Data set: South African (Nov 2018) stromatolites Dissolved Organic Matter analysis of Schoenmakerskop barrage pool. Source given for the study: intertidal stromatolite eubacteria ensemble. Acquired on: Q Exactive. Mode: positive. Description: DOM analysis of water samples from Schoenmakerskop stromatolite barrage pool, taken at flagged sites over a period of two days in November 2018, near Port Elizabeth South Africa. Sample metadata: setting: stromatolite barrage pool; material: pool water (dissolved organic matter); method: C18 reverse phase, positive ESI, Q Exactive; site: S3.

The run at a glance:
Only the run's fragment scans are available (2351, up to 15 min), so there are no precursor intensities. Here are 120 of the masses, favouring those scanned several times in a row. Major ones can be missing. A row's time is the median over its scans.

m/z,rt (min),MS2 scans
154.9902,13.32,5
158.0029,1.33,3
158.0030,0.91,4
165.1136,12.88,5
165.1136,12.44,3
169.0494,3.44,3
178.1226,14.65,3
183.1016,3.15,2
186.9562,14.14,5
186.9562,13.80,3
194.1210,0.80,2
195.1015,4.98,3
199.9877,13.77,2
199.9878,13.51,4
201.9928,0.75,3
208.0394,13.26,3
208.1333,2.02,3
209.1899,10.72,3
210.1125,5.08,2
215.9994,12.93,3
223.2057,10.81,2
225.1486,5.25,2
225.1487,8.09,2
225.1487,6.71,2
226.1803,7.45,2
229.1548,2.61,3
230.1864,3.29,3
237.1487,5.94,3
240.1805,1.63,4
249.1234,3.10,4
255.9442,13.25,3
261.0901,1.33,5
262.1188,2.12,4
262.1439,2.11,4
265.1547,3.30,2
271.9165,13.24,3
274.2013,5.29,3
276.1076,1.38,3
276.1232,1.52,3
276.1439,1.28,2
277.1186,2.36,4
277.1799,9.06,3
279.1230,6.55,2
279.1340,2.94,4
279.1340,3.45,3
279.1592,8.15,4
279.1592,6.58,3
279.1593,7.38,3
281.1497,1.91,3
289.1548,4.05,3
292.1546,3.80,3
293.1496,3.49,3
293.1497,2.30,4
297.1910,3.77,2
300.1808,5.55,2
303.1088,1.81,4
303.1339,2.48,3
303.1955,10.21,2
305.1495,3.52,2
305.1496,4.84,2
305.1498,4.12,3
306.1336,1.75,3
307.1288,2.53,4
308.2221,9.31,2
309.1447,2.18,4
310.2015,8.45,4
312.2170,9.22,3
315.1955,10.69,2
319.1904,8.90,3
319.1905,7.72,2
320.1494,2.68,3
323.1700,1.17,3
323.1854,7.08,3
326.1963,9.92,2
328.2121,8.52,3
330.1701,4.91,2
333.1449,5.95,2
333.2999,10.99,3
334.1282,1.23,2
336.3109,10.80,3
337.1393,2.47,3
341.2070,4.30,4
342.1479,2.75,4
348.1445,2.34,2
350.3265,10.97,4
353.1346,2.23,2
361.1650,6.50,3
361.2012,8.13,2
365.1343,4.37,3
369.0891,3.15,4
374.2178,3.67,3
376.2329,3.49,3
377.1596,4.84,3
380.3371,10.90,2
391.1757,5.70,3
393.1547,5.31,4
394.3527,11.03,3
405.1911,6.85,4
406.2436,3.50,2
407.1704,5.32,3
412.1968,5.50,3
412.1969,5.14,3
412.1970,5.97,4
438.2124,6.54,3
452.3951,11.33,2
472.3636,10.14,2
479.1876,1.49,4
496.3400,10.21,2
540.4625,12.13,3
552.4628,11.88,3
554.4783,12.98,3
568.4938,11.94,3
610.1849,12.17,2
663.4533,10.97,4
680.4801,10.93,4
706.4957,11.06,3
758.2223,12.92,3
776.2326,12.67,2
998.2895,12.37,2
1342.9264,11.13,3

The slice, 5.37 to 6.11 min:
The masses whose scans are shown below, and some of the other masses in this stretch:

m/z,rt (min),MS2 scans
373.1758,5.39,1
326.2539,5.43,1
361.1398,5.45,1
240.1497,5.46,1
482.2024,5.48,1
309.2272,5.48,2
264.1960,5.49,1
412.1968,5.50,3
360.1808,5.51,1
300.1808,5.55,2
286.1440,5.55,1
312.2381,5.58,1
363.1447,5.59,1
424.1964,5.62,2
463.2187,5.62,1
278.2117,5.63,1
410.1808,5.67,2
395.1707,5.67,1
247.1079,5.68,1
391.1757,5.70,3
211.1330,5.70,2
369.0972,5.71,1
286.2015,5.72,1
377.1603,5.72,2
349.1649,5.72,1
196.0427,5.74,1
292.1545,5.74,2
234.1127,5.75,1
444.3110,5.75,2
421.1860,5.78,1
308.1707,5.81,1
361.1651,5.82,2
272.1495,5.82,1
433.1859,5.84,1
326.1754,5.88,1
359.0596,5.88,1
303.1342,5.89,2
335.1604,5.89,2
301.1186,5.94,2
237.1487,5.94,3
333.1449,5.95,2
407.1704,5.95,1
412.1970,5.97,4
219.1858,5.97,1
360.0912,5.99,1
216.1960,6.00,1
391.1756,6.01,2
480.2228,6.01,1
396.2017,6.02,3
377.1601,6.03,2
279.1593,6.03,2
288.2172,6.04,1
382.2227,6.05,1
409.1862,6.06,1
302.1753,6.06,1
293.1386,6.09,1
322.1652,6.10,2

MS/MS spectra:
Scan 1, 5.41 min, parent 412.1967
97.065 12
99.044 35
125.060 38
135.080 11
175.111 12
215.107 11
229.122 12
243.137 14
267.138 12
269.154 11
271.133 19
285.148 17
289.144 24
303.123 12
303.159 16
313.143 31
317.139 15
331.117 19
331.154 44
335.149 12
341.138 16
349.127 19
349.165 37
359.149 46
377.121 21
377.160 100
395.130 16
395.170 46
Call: C20H30NO8+; most likely C20H26O8 as [M+NH4]+. No structure assigned.
Peak formulas, by exact mass: 395.170 C20H27O8+ (loss of NH3); 377.160 C20H25O7+ (loss of H2O + NH3); 359.149 C20H23O6+ (loss of 2 H2O + NH3); 349.165 C19H25O6+ (loss of CH5NO2); 349.127 C18H21O7+; 341.138 C20H21O5+; 335.149 C18H23O6+ (loss of C2H7NO2); 331.154 C19H23O5+; 331.117 C18H19O6+; 317.139 C18H21O5+; 313.143 C19H21O4+; 303.159 C18H23O4+; 303.123 C17H19O5+; 289.144 C17H21O4+; 285.148 C18H21O3+; 271.133 C17H19O3+; 269.154 C18H21O2+; 267.138 C18H19O2+; 243.137 C16H19O2+; 229.122 C15H17O2+; 215.107 C14H15O2+; 175.111 C12H15O+; 135.080 C9H11O+; 125.060 C7H9O2+; 99.044 C5H7O2+; 97.065 C6H9O+

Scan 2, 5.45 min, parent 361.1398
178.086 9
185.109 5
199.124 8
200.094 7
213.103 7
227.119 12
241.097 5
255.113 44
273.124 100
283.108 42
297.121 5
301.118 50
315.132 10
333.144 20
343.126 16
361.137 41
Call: C18H21N2O6+; most likely C18H20N2O6 as [M+H]+. No structure assigned.
Peak formulas, by exact mass: 361.137 precursor; 333.144 C17H21N2O5+ (loss of CO); 301.118 C16H17N2O4+ (loss of C2H4O2); 283.108 C16H15N2O3+ (loss of C2H6O3); 273.124 C15H17N2O3+ (loss of C3H4O3); 255.113 C15H15N2O2+; 241.097 C14H13N2O2+; 213.103 C13H13N2O+; 178.086 C10H12NO2+
Candidates for C18H20N2O6 [M+H]+, with the chance of each: CC1=C(CCC(=O)O)C(=Cc2[nH]c(C=O)c(C)c2CCC(=O)O)NC1=O (in silico) 0.09; Cc1c(-c2[nH]c(C=O)c(CCC(=O)O)c2C)[nH]c(C=O)c1CCC(=O)O (in silico) 0.03; Cc1c(C=O)[nH]c(-c2[nH]c(C=O)c(C)c2CCC(=O)O)c1CCC(=O)O (in silico) 0.03; other 0.85

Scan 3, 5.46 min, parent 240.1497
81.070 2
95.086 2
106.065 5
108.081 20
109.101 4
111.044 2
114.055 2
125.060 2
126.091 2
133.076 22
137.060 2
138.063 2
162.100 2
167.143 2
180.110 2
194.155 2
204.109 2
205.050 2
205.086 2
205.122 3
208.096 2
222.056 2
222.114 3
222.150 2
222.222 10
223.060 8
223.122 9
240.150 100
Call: Ditolylguanidine, Cc1ccccc1N=C(N)Nc1ccccc1C or a close isomer (C15H17N3, [M+H]+).
Peak formulas, by exact mass: 240.150 precursor; 222.114 C15H14N2+•; 133.076 C8H9N2+; 109.101 C8H13+; 108.081 C7H10N+; 106.065 C7H8N+; 95.086 C7H11+; 81.070 C6H9+
Candidates for C15H17N3 [M+H]+, with the chance of each: Ditolylguanidine, Cc1ccccc1N=C(N)Nc1ccccc1C 0.31; other 0.69

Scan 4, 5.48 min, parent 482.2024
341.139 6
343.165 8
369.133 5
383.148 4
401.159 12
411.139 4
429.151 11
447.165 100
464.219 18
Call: C23H32NO10+; most likely C23H28O10 as [M+NH4]+. No structure assigned.
Peak formulas, by exact mass: 447.165 C23H27O9+ (loss of H2O + NH3); 401.159 C22H25O7+; 383.148 C22H23O6+; 369.133 C21H21O6+; 341.139 C20H21O5+

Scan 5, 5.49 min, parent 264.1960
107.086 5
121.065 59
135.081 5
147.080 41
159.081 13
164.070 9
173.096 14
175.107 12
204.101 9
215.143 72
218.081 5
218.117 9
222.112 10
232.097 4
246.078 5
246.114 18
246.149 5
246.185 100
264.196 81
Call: N-Desmethylvenlafaxine, CNCC(c1ccc(OC)cc1)C1(O)CCCCC1; C16H25NO2, [M+H]+. No standard was run. Class: Phenol ethers.
Peak formulas, by exact mass: 264.196 precursor; 246.185 C16H24NO+ (loss of H2O); 215.143 C15H19O+; 164.070 C9H10NO2+; 147.080 C10H11O+; 135.081 C9H11O+; 121.065 C8H9O+; 107.086 C8H11+
Candidates for C16H25NO2 [M+H]+, with the chance of each: N-Desmethylvenlafaxine, CNCC(c1ccc(OC)cc1)C1(O)CCCCC1 0.93; other 0.07

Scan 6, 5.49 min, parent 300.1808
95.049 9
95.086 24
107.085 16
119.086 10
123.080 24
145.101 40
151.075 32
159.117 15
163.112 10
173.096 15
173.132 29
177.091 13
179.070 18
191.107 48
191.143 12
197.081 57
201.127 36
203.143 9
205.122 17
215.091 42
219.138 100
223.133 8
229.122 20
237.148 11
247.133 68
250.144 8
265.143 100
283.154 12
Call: The ion is C15H26NO5+.
Peak formulas, by exact mass: 283.154 C15H23O5+ (loss of NH3); 265.143 C15H21O4+ (loss of H2O + NH3); 250.144 C14H20NO3+; 247.133 C15H19O3+ (loss of 2 H2O + NH3); 237.148 C14H21O3+ (loss of CH5NO2); 229.122 C15H17O2+; 223.133 C13H19O3+ (loss of C2H7NO2); 219.138 C14H19O2+; 215.091 C10H15O5+ (loss of C5H11N); 205.122 C13H17O2+; 203.143 C14H19O+; 201.127 C14H17O+; 197.081 C10H13O4+; 191.143 C13H19O+; 191.107 C12H15O2+; 173.132 C13H17+; 173.096 C12H13O+; 163.112 C11H15O+; 159.117 C12H15+; 151.075 C9H11O2+; 145.101 C11H13+; 119.086 C9H11+; 107.085 C8H11+; 95.086 C7H11+; 95.049 C6H7O+

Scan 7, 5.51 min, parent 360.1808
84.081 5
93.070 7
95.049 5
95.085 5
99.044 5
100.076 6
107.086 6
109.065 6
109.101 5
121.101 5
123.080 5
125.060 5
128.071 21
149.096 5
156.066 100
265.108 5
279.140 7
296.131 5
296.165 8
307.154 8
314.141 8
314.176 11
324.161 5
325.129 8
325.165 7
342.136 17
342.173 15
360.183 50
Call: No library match. No formula scored well. Small ions: 156.066 C7H10NO3+, 128.071 C6H10NO2+, 109.065 C7H9O+, 107.086 C8H11+, 100.076 C5H10NO+, 99.044 C5H7O2+, 95.085 C7H11+, 95.049 C6H7O+, 93.070 C7H9+.

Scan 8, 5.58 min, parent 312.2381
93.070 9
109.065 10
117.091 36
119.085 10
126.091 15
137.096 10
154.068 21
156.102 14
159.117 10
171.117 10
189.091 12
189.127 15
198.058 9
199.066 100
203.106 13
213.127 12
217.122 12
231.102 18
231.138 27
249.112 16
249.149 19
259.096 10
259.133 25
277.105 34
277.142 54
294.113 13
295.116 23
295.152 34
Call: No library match. No formula scored well. Small ions: 109.065 C7H9O+, 93.070 C7H9+.

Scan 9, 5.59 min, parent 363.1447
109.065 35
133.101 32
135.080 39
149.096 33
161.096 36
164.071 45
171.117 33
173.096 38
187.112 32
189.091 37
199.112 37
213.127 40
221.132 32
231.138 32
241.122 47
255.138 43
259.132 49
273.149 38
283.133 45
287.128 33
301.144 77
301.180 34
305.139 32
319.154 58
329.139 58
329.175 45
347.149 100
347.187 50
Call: The ion is C19H23O7+.
Peak formulas, by exact mass: 319.154 C18H23O5+ (loss of CO2); 305.139 C17H21O5+ (loss of C2H2O2); 301.144 C18H21O4+ (loss of CH2O3); 287.128 C17H19O4+ (loss of C2H4O3); 283.133 C18H19O3+ (loss of CH4O4); 273.149 C17H21O3+ (loss of C2H2O4); 259.132 C16H19O3+; 255.138 C17H19O2+; 241.122 C16H17O2+; 231.138 C15H19O2+; 221.132 C17H17+; 213.127 C15H17O+; 199.112 C14H15O+; 189.091 C12H13O2+; 187.112 C13H15O+; 173.096 C12H13O+; 171.117 C13H15+; 161.096 C11H13O+; 149.096 C10H13O+; 135.080 C9H11O+; 109.065 C7H9O+

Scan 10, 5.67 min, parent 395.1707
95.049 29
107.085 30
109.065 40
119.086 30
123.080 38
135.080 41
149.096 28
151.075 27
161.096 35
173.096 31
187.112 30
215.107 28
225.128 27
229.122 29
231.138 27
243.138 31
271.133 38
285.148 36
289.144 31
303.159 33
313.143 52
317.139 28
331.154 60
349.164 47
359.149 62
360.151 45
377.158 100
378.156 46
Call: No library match. No formula scored well. Neutral losses: 2 H2O to 359.149, CH2O2 to 349.164, CH2O2 + H2O to 331.154, C6H12O6 to 215.107. Small ions: 151.075 C9H11O2+, 149.096 C10H13O+, 135.080 C9H11O+, 119.086 C9H11+, 109.065 C7H9O+, 107.085 C8H11+, 95.049 C6H7O+.

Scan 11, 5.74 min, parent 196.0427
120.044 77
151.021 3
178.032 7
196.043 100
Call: The ion is C9H10NO2S+.
Peak formulas, by exact mass: 196.043 precursor; 178.032 C9H8NOS+ (loss of H2O); 151.021 C8H7OS+ (loss of CH3NO); 120.044 C7H6NO+ (loss of C2H4OS)

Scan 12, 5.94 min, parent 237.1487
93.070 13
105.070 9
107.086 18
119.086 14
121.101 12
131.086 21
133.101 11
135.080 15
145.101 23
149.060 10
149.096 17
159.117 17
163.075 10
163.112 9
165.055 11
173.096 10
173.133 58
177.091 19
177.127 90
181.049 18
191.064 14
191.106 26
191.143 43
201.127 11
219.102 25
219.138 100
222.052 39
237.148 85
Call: C14H21O3+; most likely C14H20O3 as [M+H]+. No structure assigned.
Peak formulas, by exact mass: 237.148 precursor; 219.138 C14H19O2+ (loss of H2O); 201.127 C14H17O+ (loss of 2 H2O); 191.143 C13H19O+ (loss of CH2O2); 191.106 C12H15O2+ (loss of C2H6O); 177.127 C12H17O+ (loss of C2H4O2); 177.091 C11H13O2+ (loss of C3H8O); 173.133 C13H17+ (loss of CH2O2 + H2O); 173.096 C12H13O+; 165.055 C9H9O3+ (loss of C5H12); 163.112 C11H15O+ (loss of C3H6O2); 163.075 C10H11O2+ (loss of C4H10O); 159.117 C12H15+ (loss of C2H6O3); 149.096 C10H13O+ (loss of C4H8O2); 149.060 C9H9O2+ (loss of C5H12O); 145.101 C11H13+ (loss of C3H8O3); 135.080 C9H11O+; 131.086 C10H11+; 119.086 C9H11+; 107.086 C8H11+; 105.070 C8H9+; 93.070 C7H9+

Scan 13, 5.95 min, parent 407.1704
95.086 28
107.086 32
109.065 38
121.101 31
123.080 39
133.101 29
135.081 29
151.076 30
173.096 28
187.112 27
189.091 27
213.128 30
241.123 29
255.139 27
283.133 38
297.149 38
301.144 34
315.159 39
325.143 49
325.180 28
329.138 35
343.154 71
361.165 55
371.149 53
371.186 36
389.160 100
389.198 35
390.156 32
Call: C21H27O8+; most likely C21H26O8 as [M+H]+. No structure assigned.
Peak formulas, by exact mass: 389.160 C21H25O7+ (loss of H2O); 371.149 C21H23O6+ (loss of 2 H2O); 361.165 C20H25O6+ (loss of CH2O2); 343.154 C20H23O5+ (loss of CH2O2 + H2O); 329.138 C19H21O5+ (loss of C2H6O3); 325.143 C20H21O4+; 315.159 C19H23O4+ (loss of C2H4O4); 301.144 C18H21O4+; 297.149 C19H21O3+; 283.133 C18H19O3+; 255.139 C17H19O2+; 241.123 C16H17O2+; 213.128 C15H17O+; 189.091 C12H13O2+; 187.112 C13H15O+; 173.096 C12H13O+; 151.076 C9H11O2+; 135.081 C9H11O+; 109.065 C7H9O+; 107.086 C8H11+; 95.086 C7H11+

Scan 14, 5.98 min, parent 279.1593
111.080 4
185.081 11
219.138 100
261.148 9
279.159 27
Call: The ion is C16H23O4+.
Peak formulas, by exact mass: 279.159 precursor; 261.148 C16H21O3+ (loss of H2O); 219.138 C14H19O2+ (loss of C2H4O2); 185.081 C9H13O4+ (loss of C7H10); 111.080 C7H11O+

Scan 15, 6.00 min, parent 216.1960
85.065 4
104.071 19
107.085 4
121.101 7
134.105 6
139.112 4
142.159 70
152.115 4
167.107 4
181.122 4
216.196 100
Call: C12H26NO2+; most likely C12H25NO2 as [M+H]+. No structure assigned. Class: Carboxylic acids and derivatives.
Peak formulas, by exact mass: 216.196 precursor; 142.159 C9H20N+ (loss of C3H6O2); 139.112 C9H15O+; 107.085 C8H11+; 104.071 C4H10NO2+; 85.065 C5H9O+

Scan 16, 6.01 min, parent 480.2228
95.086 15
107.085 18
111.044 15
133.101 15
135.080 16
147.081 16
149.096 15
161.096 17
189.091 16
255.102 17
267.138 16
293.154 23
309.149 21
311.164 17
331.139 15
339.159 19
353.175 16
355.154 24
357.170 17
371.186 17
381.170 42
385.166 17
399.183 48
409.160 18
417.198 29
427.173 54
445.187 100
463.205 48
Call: Tentative composition C24H34NO9+.
Peak formulas, by exact mass: 427.173 C24H27O7+ (loss of 2 H2O + NH3); 417.198 C19H31NO9+•; 385.166 C22H25O6+; 381.170 C23H25O5+; 371.186 C22H27O5+; 357.170 C21H25O5+; 355.154 C21H23O5+; 353.175 C22H25O4+; 339.159 C21H23O4+; 331.139 C15H23O8+; 311.164 C20H23O3+; 267.138 C18H19O2+; 255.102 C16H15O3+; 189.091 C12H13O2+; 161.096 C11H13O+; 149.096 C10H13O+; 147.081 C10H11O+; 135.080 C9H11O+; 111.044 C6H7O2+; 107.085 C8H11+; 95.086 C7H11+

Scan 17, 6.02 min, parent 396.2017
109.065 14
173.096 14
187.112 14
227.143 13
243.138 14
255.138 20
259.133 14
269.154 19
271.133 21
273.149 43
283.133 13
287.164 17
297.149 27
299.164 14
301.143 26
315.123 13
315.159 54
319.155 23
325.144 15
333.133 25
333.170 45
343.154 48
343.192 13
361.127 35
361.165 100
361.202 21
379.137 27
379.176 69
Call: C20H30NO7+; most likely C20H26O7 as [M+NH4]+. No structure assigned.
Peak formulas, by exact mass: 379.176 C20H27O7+ (loss of NH3); 361.165 C20H25O6+ (loss of H2O + NH3); 343.154 C20H23O5+ (loss of 2 H2O + NH3); 333.170 C19H25O5+ (loss of CH5NO2); 333.133 C18H21O6+; 325.144 C20H21O4+; 319.155 C18H23O5+ (loss of C2H7NO2); 315.159 C19H23O4+; 315.123 C18H19O5+; 301.143 C18H21O4+; 299.164 C19H23O3+; 297.149 C19H21O3+; 287.164 C18H23O3+; 283.133 C18H19O3+; 273.149 C17H21O3+; 271.133 C17H19O3+; 269.154 C18H21O2+; 259.133 C16H19O3+; 255.138 C17H19O2+; 243.138 C16H19O2+; 227.143 C16H19O+; 187.112 C13H15O+; 173.096 C12H13O+; 109.065 C7H9O+

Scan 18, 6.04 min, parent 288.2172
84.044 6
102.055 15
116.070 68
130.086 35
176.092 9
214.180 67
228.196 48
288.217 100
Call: The ion is C15H30NO4+.
Peak formulas, by exact mass: 288.217 precursor; 228.196 C13H26NO2+ (loss of C2H4O2); 214.180 C12H24NO2+ (loss of C3H6O2); 176.092 C7H14NO4+; 130.086 C6H12NO2+; 116.070 C5H10NO2+; 102.055 C4H8NO2+; 84.044 C4H6NO+

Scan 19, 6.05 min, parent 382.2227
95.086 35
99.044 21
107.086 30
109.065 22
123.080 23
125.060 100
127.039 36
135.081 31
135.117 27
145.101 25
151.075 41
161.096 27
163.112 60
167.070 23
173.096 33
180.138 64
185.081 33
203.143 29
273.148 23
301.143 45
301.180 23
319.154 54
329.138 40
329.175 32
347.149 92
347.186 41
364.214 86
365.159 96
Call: The ion is C20H32NO6+.
Peak formulas, by exact mass: 347.186 C20H27O5+ (loss of H2O + NH3); 329.175 C20H25O4+ (loss of 2 H2O + NH3); 319.154 C18H23O5+; 301.180 C19H25O3+; 301.143 C18H21O4+; 273.148 C17H21O3+; 203.143 C14H19O+; 185.081 C9H13O4+; 180.138 C11H18NO+; 173.096 C12H13O+; 167.070 C9H11O3+; 163.112 C11H15O+; 161.096 C11H13O+; 151.075 C9H11O2+; 145.101 C11H13+; 135.117 C10H15+; 135.081 C9H11O+; 127.039 C6H7O3+; 125.060 C7H9O2+; 109.065 C7H9O+; 107.086 C8H11+; 99.044 C5H7O2+; 95.086 C7H11+

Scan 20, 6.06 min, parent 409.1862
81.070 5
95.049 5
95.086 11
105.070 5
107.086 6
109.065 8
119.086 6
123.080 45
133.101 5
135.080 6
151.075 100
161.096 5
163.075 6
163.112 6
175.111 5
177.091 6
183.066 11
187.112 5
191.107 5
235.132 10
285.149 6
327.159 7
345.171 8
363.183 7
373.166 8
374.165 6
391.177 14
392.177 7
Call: C21H29O8+; most likely C21H28O8 as [M+H]+. No structure assigned.
Peak formulas, by exact mass: 345.171 C20H25O5+ (loss of CH2O2 + H2O); 327.159 C20H23O4+; 285.149 C18H21O3+; 235.132 C14H19O3+; 191.107 C12H15O2+; 187.112 C13H15O+; 183.066 C9H11O4+; 177.091 C11H13O2+; 175.111 C12H15O+; 163.112 C11H15O+; 163.075 C10H11O2+; 161.096 C11H13O+; 151.075 C9H11O2+; 135.080 C9H11O+; 119.086 C9H11+; 109.065 C7H9O+; 107.086 C8H11+; 105.070 C8H9+; 95.086 C7H11+; 95.049 C6H7O+; 81.070 C6H9+

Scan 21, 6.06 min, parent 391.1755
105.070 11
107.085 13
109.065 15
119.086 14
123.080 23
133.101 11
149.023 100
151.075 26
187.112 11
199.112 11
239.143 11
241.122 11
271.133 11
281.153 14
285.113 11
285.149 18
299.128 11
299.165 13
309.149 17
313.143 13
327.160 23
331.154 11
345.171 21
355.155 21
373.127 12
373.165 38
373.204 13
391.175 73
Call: Appears at about the same time as scan 20, and the two masses fit one molecule, C21H28O8, as [M+H]+ there and [M+H-H2O]+ here. That would make the ion C21H27O7+.
Peak formulas, by exact mass: 391.175 precursor; 373.165 C21H25O6+ (loss of H2O); 355.155 C21H23O5+ (loss of 2 H2O); 331.154 C19H23O5+ (loss of C2H4O2); 327.160 C20H23O4+ (loss of CH2O2 + H2O); 313.143 C19H21O4+ (loss of C2H6O3); 309.149 C20H21O3+; 299.165 C19H23O3+ (loss of C2H4O4); 299.128 C18H19O4+ (loss of C3H8O3); 285.149 C18H21O3+; 285.113 C17H17O4+; 281.153 C19H21O2+; 271.133 C17H19O3+; 241.122 C16H17O2+; 239.143 C17H19O+; 199.112 C14H15O+; 187.112 C13H15O+; 151.075 C9H11O2+; 149.023 C8H5O3+; 119.086 C9H11+; 109.065 C7H9O+; 107.085 C8H11+; 105.070 C8H9+

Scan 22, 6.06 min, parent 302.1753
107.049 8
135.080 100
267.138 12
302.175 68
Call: The ion is C18H24NO3+. Class: Benzene and substituted derivatives.
Peak formulas, by exact mass: 302.175 precursor; 267.138 C18H19O2+ (loss of H2O + NH3); 135.080 C9H11O+; 107.049 C7H7O+

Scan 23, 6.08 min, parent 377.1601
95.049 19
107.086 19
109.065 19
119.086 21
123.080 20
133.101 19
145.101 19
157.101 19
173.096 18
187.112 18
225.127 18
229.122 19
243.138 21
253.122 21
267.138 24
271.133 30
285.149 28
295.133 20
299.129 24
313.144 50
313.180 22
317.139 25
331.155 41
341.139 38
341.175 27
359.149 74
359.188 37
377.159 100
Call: The ion is C20H25O7+.
Peak formulas, by exact mass: 377.159 precursor; 359.149 C20H23O6+ (loss of H2O); 341.139 C20H21O5+ (loss of 2 H2O); 331.155 C19H23O5+ (loss of CH2O2); 317.139 C18H21O5+ (loss of C2H4O2); 313.144 C19H21O4+ (loss of CH2O2 + H2O); 299.129 C18H19O4+ (loss of C2H6O3); 295.133 C19H19O3+; 285.149 C18H21O3+ (loss of C2H4O4); 271.133 C17H19O3+; 267.138 C18H19O2+; 253.122 C17H17O2+; 243.138 C16H19O2+; 229.122 C15H17O2+; 225.127 C16H17O+; 187.112 C13H15O+; 173.096 C12H13O+; 157.101 C12H13+; 145.101 C11H13+; 119.086 C9H11+; 109.065 C7H9O+; 107.086 C8H11+; 95.049 C6H7O+

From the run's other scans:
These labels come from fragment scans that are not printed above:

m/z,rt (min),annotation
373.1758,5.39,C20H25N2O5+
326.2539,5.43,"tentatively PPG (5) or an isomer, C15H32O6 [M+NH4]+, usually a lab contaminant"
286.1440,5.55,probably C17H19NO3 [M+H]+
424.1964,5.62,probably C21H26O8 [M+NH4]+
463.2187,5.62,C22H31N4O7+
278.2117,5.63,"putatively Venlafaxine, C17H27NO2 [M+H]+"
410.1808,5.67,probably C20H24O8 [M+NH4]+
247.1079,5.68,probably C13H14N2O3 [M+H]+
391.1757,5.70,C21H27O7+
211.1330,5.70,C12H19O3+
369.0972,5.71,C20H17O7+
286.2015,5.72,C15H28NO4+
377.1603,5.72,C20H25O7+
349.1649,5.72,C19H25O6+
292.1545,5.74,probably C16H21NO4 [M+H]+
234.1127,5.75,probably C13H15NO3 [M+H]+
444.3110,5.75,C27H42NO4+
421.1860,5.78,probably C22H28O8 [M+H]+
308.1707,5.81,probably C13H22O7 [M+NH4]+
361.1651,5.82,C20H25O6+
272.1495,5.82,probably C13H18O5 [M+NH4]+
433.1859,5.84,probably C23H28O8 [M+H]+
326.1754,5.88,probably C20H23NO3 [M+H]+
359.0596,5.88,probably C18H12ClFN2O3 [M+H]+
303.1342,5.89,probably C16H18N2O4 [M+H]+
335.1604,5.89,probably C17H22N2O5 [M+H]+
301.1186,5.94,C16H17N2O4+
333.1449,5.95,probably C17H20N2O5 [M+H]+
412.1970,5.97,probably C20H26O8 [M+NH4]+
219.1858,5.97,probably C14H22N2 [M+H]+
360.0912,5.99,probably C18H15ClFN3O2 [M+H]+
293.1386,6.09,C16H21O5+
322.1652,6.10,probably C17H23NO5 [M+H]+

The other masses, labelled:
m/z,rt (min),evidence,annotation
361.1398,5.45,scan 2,probably C18H20N2O6 [M+H]+
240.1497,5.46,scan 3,"Ditolylguanidine or an isomer, C15H17N3 [M+H]+, usually a lab contaminant"
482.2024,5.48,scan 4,probably C23H28O10 [M+NH4]+
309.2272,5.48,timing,"probably [M+H]+ of the molecule that gives 326.2539 (tentatively PPG (5) or an isomer), usually a lab contaminant"
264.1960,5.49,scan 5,"N-Desmethylvenlafaxine, C16H25NO2 [M+H]+"
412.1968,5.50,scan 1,probably C20H26O8 [M+NH4]+
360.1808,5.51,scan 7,not assigned
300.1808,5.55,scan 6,C15H26NO5+
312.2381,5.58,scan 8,not assigned
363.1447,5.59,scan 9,C19H23O7+
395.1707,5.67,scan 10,not assigned
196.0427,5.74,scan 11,C9H10NO2S+
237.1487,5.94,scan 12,probably C14H20O3 [M+H]+
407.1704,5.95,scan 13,probably C21H26O8 [M+H]+
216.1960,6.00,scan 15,probably C12H25NO2 [M+H]+
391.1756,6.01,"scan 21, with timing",probably [M+H-H2O]+ of the molecule that gives 409.1862 (C21H28O8)
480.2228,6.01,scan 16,tentatively C24H34NO9+
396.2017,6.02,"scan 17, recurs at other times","probably C20H26O7 [M+NH4]+ (perhaps background, or a peak's tail)"
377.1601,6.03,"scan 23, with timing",probably [M+H-H2O]+ of the molecule that gives 412.1970 (C20H26O8)
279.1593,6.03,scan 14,C16H23O4+
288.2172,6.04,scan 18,C15H30NO4+
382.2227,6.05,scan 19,C20H32NO6+
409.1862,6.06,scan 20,probably C21H28O8 [M+H]+
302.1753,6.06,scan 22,C18H24NO3+

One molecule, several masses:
- At 5.43 min, 2 masses probably come from one molecule, tentatively PPG (5) or an isomer (C15H32O6), usually a lab contaminant: 326.2539 [M+NH4]+ and 309.2272 [M+H]+.
- At 5.97 min, 2 masses probably come from one molecule, C20H26O8: 412.1970 [M+NH4]+ and 377.1601 [M+H-H2O]+.
- At 6.06 min, 2 masses probably come from one molecule, C21H28O8: 409.1862 [M+H]+ and 391.1756 [M+H-H2O]+.